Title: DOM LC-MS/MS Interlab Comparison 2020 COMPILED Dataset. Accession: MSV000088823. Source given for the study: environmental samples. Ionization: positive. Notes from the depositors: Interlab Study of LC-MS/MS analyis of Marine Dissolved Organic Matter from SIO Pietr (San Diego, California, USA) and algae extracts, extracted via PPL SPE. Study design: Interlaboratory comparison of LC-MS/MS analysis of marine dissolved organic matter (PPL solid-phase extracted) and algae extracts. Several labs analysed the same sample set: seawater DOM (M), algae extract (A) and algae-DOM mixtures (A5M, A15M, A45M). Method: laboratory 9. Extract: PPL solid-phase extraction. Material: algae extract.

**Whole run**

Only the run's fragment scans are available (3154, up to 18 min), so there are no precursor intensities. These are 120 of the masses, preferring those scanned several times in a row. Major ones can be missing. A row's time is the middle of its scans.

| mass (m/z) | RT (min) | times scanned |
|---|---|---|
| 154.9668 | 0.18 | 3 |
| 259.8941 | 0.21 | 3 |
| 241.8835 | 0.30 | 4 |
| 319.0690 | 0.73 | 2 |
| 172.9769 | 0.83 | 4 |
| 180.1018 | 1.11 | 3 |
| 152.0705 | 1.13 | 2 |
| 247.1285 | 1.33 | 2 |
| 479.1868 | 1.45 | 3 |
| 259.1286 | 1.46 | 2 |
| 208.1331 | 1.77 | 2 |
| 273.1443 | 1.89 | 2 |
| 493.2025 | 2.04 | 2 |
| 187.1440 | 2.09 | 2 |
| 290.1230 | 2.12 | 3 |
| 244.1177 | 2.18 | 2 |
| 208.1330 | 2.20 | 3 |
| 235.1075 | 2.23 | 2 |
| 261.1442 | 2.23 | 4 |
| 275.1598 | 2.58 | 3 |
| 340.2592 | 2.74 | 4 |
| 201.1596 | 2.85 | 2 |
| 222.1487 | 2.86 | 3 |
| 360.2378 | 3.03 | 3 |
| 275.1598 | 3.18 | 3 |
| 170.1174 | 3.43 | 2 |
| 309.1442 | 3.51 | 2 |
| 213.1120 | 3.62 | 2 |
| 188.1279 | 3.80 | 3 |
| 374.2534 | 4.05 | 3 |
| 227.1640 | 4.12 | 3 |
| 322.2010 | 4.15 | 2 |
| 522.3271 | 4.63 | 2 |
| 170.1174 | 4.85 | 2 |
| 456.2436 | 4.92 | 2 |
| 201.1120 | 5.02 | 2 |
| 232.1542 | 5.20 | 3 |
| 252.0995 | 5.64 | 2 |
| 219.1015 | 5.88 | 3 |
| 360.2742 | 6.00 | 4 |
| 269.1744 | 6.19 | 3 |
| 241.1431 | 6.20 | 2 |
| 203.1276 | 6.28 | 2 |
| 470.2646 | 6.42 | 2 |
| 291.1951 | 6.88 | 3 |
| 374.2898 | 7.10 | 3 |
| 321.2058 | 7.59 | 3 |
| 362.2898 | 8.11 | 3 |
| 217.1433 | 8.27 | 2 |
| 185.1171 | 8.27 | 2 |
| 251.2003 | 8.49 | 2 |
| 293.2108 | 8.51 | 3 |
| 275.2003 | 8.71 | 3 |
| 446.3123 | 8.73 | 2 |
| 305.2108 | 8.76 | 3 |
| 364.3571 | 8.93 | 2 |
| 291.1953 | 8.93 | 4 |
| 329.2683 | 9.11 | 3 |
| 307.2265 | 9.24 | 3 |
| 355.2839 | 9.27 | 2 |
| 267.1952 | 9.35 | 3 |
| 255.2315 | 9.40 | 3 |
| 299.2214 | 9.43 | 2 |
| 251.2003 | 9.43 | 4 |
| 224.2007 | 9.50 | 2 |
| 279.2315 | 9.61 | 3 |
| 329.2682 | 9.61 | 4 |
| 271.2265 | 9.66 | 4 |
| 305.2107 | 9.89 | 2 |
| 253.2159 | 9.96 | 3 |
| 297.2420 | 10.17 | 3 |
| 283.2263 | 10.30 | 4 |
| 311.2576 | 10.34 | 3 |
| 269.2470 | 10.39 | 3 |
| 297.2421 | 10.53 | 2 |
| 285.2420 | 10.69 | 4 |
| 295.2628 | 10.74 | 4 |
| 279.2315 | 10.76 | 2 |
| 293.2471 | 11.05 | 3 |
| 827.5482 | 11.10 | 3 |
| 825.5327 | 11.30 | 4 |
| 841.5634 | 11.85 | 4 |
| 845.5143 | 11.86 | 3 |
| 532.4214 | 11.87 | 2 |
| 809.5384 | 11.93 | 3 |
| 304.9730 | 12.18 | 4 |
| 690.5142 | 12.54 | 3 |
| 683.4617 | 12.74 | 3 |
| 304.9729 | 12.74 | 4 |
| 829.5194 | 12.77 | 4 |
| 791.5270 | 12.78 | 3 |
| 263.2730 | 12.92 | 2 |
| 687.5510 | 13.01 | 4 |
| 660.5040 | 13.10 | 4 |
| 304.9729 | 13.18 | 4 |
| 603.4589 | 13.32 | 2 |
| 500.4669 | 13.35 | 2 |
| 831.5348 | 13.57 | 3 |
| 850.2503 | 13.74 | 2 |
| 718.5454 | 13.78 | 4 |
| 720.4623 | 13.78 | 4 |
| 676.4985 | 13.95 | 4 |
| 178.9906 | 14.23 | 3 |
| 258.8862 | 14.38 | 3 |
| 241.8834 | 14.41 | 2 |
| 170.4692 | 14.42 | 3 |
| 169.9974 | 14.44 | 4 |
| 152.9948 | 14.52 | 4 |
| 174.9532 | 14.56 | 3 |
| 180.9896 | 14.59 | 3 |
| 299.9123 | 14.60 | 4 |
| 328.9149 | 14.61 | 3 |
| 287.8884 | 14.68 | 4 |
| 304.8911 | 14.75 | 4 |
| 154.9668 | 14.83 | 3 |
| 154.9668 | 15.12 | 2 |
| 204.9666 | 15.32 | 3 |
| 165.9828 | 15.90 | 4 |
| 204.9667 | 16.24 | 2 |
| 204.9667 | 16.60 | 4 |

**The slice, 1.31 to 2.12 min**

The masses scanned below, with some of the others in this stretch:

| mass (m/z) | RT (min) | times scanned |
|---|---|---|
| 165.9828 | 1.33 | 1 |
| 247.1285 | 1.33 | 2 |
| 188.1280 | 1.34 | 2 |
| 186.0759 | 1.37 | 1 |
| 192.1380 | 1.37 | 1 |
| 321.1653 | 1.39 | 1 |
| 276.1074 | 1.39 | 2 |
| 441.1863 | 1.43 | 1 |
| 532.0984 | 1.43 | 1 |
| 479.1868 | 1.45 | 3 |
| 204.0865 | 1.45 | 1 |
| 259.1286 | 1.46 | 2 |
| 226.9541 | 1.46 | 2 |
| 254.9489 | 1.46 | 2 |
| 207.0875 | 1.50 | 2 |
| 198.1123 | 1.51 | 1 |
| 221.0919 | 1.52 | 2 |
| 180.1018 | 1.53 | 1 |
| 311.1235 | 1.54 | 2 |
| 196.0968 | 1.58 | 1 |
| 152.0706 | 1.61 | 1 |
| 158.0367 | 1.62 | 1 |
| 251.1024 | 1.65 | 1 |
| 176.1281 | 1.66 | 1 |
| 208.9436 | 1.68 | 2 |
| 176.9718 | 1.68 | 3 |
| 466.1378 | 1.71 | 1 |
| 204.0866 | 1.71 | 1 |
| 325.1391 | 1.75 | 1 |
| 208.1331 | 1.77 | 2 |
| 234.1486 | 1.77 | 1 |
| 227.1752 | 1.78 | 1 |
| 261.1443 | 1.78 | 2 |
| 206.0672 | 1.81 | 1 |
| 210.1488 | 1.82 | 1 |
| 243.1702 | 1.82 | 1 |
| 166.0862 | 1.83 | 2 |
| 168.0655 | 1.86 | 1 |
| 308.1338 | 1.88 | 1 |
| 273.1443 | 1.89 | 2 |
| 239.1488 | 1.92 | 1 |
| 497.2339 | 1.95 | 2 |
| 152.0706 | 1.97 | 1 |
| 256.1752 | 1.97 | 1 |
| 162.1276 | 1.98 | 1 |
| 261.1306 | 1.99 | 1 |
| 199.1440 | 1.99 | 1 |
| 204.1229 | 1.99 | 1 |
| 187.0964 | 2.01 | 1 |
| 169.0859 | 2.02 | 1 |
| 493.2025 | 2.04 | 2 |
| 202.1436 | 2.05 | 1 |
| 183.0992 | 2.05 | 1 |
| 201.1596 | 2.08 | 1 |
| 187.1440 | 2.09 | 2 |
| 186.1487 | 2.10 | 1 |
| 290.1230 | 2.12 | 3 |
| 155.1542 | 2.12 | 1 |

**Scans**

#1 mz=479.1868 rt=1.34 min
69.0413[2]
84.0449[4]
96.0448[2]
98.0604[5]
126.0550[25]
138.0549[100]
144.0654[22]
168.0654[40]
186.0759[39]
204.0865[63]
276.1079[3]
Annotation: Assigned product ions: 204.0865 C8H14NO5+, 138.0549 C7H8NO2+. Likely (NAG)(NAM)-None, CC(=O)NC1C(OC2C(CO)OC(O)C(NC(C)=O)C2OC(C)C(=O)O)OC(CO)C(O)C1O or a close isomer (C19H32N2O13, [M+H-H2O]+). Class: Organooxygen compounds.
Structure candidates, most likely first: (NAG)(NAM)-None, CC(=O)NC1C(OC2C(CO)OC(O)C(NC(C)=O)C2OC(C)C(=O)O)OC(CO)C(O)C1O as [M+H-H2O]+, p=0.48; (NAG)(anNAM)-None, CC(=O)NC1C(OC2C3COC(O3)C(NC(C)=O)C2OC(C)C(=O)O)OC(CO)C(O)C1O as [M+H]+, p=0.07; beta-MurNAc-(1->4)-GlcpNAc, CC(=O)NC1C(O)OC(CO)C(OC2OC(CO)C(O)C(OC(C)C(=O)O)C2NC(C)=O)C1O as [M+H-H2O]+, p=0.07; CC(=O)NC1C(OC(=O)C(C)OC2C(O)C(CO)OC(O)C2NC(C)=O)OC(CO)C(O)C1O as [M+H-H2O]+, p=0.03; none of these, p=0.35

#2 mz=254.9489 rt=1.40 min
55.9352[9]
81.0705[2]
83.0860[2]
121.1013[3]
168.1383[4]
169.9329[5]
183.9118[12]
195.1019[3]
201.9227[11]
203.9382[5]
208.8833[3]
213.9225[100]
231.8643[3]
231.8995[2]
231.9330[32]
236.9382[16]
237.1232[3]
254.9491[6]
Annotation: Likely inorganic or metal-containing ion.

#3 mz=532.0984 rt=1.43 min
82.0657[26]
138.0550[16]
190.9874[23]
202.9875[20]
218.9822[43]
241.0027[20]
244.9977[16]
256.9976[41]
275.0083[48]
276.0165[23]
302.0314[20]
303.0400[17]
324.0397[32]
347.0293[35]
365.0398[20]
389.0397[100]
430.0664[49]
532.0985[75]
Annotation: Fragments with one fitting formula: 138.0550 C7H8NO2+, 82.0657 C5H8N+.

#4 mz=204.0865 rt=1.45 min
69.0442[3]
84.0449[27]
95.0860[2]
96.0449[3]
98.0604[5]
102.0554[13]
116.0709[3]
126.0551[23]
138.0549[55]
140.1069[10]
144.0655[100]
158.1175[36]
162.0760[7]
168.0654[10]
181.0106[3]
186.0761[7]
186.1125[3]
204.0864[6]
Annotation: Peaks explained: 168.0654 C8H10NO3+, 144.0655 C6H10NO3+, 138.0549 C7H8NO2+, 126.0551 C6H8NO2+, 102.0554 C4H8NO2+, 84.0449 C4H6NO+. C8H14NO5+; most likely C8H13NO5 as [M+H]+. No structure assigned.
Structure candidates for C8H13NO5 [M+H]+, most likely first: N2-Acetyl-aminoadipate, CC(=O)NC(CCCC(=O)O)C(=O)O, p=0.20; none of these, p=0.80

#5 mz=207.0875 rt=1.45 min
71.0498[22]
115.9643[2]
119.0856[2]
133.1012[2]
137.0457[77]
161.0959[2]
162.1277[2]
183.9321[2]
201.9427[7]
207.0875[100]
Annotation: Tentative composition C9H11N4O2+. This spectrum alone may not be enough to confirm it.
Structure candidates for C9H10N4O2 [M+H]+, most likely first: CC(=O)CCn1cnc2c(=O)[nH]cnc21 (in silico), p=0.07; CC(=O)CCn1cnc2nc[nH]c(=O)c21 (in silico), p=0.05; none of these, p=0.88

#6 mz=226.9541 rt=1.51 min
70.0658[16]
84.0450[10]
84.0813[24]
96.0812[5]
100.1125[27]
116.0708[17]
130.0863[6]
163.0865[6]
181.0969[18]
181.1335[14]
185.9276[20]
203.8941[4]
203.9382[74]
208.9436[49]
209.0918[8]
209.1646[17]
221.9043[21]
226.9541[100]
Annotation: Likely salt cluster ion. A better scan would help confirm this.

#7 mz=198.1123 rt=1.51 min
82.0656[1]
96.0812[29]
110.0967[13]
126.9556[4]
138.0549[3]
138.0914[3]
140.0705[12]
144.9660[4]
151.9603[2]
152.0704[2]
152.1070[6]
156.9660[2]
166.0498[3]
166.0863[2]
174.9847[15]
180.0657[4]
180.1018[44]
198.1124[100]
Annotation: C10H16NO3+; most likely C10H15NO3 as [M+H]+. No structure assigned.

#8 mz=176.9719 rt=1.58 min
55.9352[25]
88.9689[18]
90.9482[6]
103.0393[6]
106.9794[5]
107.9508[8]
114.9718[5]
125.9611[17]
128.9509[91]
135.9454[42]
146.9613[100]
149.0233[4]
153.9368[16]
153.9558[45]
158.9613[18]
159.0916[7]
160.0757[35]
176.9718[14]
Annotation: Likely inorganic or metal-containing ion.

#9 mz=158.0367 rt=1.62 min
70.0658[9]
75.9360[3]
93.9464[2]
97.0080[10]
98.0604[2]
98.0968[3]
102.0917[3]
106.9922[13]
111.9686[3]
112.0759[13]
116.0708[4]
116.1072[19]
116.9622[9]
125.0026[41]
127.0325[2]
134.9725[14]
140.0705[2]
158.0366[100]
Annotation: Unassigned.

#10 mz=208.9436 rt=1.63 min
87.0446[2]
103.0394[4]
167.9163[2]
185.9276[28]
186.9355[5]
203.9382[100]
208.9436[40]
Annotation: Likely inorganic or metal-containing ion.

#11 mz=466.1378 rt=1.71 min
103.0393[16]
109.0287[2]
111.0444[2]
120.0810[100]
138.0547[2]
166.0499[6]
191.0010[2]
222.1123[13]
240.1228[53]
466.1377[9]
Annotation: Assigned ions: 240.1228 C12H18NO4+, 222.1123 C12H16NO3+, 120.0810 C8H10N+, 103.0393 C4H7O3+. Tentative composition C18H28NO11S+.
Structure candidates for C18H27NO11S [M+H]+, most likely first: NC(Cc1ccccc1)C(=O)OCC(O)COC1OC(CS(=O)(=O)O)C(O)C(O)C1O (in silico), p=0.14; none of these, p=0.86

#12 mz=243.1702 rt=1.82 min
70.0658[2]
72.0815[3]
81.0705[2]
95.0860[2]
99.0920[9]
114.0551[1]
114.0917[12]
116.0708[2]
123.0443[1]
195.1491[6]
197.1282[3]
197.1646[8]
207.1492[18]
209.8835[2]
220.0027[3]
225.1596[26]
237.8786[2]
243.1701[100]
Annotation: Assigned ions: 225.1596 C12H21N2O2+, 207.1492 C12H19N2O+, 114.0917 C6H12NO+, 99.0920 C5H11N2+. C12H23N2O3+; most likely C12H22N2O3 as [M+H]+. No structure assigned.

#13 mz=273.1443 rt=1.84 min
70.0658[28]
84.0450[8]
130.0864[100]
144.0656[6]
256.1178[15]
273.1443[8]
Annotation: Peaks explained: 256.1178 C12H18NO5+, 130.0864 C6H12NO2+, 84.0450 C4H6NO+, 70.0658 C4H8N+. C12H21N2O5+; most likely C12H20N2O5 as [M+H]+. No structure assigned. Class: Carboxylic acids and derivatives.
Structure candidates for C12H20N2O5 [M+H]+, most likely first: COC(=O)C(N)CCC(=O)N1CCCC1C(=O)OC (in silico), p=0.17; none of these, p=0.83

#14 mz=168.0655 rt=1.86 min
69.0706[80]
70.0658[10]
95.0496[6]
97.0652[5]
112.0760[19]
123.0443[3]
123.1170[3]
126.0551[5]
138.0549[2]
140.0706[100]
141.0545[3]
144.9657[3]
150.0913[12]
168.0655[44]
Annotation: The ion is C8H10NO3+.

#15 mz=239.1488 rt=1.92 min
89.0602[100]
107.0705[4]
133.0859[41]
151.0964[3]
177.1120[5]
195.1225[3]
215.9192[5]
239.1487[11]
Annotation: The ion is C10H23O6+. Class: Organooxygen compounds.

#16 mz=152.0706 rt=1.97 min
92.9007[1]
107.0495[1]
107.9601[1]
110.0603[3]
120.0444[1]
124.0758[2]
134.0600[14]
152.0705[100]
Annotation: C8H10NO2+; most likely C8H9NO2 as [M+H]+. No structure assigned.

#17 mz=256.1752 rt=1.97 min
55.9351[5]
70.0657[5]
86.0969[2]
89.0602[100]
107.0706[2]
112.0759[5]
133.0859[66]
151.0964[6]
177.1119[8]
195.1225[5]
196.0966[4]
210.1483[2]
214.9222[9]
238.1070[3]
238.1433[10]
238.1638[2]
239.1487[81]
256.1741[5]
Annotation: Likely pentaethylene glycol, OCCOCCOCCOCCOCCO (C10H22O6, [M+NH4]+).
Structure candidates for C10H22O6 [M+NH4]+, most likely first: pentaethylene glycol, OCCOCCOCCOCCOCCO, p=0.89; none of these, p=0.11

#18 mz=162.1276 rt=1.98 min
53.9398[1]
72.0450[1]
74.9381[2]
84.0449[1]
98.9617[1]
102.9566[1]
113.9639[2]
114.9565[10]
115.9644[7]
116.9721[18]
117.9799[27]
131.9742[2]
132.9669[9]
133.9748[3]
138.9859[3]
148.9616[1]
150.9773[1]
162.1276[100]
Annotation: Tentative composition C11H16N+. Another ion of the same compound would help confirm this.

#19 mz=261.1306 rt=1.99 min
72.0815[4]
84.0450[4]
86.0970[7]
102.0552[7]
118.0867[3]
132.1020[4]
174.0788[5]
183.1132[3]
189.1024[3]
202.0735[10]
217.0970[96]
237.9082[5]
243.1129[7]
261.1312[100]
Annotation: Elutes with scan 17, and together they fit one molecule, C10H22O6, as [M+NH4]+ there and [M+Na]+ here. The ion is then C10H22NaO6+.

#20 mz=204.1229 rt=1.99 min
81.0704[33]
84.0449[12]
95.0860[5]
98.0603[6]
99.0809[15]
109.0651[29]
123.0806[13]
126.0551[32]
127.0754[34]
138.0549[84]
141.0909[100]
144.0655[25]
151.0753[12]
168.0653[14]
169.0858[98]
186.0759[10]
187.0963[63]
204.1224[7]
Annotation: Fragment formulas: 187.0963 C9H15O4+, 169.0858 C9H13O3+, 141.0909 C8H13O2+, 127.0754 C7H11O2+, 109.0651 C7H9O+, 81.0704 C6H9+. The ion is C9H18NO4+.

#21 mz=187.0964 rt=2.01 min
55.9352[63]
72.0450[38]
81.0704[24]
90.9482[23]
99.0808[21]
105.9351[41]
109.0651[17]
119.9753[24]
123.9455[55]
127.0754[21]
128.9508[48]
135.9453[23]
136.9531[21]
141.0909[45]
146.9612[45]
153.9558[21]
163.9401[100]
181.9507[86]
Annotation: Likely inorganic or metal-containing ion.

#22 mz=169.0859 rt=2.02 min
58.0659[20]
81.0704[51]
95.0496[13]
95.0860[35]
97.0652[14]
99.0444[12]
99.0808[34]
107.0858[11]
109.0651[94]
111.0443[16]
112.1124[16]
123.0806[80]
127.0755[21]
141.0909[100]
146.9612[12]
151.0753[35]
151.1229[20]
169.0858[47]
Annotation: The ion is C9H13O3+.

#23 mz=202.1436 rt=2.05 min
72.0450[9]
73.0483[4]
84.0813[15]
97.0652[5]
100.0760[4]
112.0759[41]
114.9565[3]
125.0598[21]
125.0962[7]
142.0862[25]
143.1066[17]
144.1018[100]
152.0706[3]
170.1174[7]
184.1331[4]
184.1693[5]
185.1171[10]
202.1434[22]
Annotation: C10H20NO3+; most likely C10H19NO3 as [M+H]+. No structure assigned.

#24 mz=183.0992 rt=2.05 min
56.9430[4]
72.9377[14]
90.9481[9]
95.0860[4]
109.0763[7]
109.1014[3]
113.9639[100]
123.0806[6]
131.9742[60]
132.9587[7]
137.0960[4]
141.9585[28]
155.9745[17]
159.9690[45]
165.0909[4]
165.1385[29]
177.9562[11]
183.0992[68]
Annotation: Tentative composition C6H11N6O+. This spectrum alone may not be enough to confirm it. Some main peaks are unassigned, so the spectrum may be mixed.

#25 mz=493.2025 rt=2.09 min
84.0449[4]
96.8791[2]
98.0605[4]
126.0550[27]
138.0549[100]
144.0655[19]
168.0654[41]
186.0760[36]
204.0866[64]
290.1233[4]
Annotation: Assigned product ions: 204.0866 C8H14NO5+, 186.0760 C8H12NO4+, 168.0654 C8H10NO3+, 144.0655 C6H10NO3+, 138.0549 C7H8NO2+, 126.0550 C6H8NO2+. C20H33N2O12+; most likely C20H32N2O12 as [M+H]+. No structure assigned.

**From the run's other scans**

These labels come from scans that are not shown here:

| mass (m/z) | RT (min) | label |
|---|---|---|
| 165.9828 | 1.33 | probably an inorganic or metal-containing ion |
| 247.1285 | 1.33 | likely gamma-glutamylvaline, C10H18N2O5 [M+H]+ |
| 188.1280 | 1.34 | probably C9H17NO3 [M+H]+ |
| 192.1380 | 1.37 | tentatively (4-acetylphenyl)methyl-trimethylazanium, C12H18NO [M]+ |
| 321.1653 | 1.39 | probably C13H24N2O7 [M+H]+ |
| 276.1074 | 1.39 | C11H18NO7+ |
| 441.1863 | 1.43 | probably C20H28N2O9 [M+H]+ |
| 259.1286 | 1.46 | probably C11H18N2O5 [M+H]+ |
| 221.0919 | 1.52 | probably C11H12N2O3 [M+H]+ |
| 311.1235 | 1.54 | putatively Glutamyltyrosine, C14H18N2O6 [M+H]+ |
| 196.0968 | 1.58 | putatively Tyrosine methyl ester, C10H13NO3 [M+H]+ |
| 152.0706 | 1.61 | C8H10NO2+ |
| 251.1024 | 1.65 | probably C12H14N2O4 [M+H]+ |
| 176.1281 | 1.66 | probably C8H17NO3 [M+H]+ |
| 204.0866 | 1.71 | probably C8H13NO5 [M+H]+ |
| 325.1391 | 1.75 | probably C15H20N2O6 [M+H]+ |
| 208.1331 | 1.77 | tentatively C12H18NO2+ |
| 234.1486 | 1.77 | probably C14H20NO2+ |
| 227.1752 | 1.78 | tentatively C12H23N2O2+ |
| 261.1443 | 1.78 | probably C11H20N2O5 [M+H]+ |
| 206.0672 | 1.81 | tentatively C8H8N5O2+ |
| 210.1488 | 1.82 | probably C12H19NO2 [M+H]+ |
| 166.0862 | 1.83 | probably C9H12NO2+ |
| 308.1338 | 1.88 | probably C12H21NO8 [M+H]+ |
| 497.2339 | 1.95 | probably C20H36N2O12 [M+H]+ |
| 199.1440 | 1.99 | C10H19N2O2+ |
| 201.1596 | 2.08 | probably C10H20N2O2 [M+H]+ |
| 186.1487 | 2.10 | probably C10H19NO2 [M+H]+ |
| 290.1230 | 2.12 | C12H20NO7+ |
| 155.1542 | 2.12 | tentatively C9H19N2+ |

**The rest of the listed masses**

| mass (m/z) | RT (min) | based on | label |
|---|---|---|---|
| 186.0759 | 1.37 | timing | probably [M+H-H2O]+ of the molecule that gives 204.0865 (C8H13NO5) |
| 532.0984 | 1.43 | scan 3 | unlabelled |
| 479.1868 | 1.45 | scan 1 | likely (NAG)(NAM)-None or an isomer, C19H32N2O13 [M+H-H2O]+ |
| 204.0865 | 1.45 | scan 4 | probably C8H13NO5 [M+H]+ |
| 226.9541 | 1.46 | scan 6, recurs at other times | probably a salt cluster ion (perhaps background, or a peak's tail) |
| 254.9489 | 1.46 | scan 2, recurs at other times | probably an inorganic or metal-containing ion (perhaps background, or a peak's tail) |
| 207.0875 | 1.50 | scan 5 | tentatively C9H11N4O2+ |
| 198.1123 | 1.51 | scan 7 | probably C10H15NO3 [M+H]+ |
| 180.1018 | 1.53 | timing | probably [M+H-H2O]+ of the molecule that gives 198.1123 (C10H15NO3) |
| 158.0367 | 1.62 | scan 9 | unlabelled |
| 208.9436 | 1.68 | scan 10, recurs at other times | probably an inorganic or metal-containing ion (perhaps background, or a peak's tail) |
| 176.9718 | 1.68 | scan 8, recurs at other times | probably an inorganic or metal-containing ion (perhaps background, or a peak's tail) |
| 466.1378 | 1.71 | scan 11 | tentatively C18H28NO11S+ |
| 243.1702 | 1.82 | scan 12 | probably C12H22N2O3 [M+H]+ |
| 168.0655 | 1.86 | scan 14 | C8H10NO3+ |
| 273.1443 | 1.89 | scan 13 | probably C12H20N2O5 [M+H]+ |
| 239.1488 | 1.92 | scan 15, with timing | probably [M+H]+ of the molecule that gives 256.1752 (likely pentaethylene glycol), usually a lab contaminant |
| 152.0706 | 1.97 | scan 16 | probably C8H9NO2 [M+H]+ |
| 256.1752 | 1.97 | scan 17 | likely pentaethylene glycol, C10H22O6 [M+NH4]+, usually a lab contaminant |
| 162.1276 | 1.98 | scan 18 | tentatively C11H16N+ |
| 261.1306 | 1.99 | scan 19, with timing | probably [M+Na]+ of the molecule that gives 256.1752 (likely pentaethylene glycol), usually a lab contaminant |
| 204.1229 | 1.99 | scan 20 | C9H18NO4+ |
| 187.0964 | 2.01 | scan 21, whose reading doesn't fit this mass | unlabelled |
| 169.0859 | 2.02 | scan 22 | C9H13O3+ |
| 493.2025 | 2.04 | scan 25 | probably C20H32N2O12 [M+H]+ |
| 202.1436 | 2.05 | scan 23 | probably C10H19NO3 [M+H]+ |
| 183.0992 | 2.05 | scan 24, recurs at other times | tentatively C6H11N6O+ (the spectrum may be mixed) (perhaps background, or a peak's tail) |
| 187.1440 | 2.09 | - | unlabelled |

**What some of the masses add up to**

- At 1.45 min, 2 masses probably come from one molecule, C8H13NO5: 204.0865 [M+H]+ and 186.0759 [M+H-H2O]+.
- At 1.51 min, 2 masses probably come from one molecule, C10H15NO3: 198.1123 [M+H]+ and 180.1018 [M+H-H2O]+.
- At 1.97 min, 3 masses probably come from one molecule, likely pentaethylene glycol (C10H22O6), usually a lab contaminant: 256.1752 [M+NH4]+, 239.1488 [M+H]+ and 261.1306 [M+Na]+.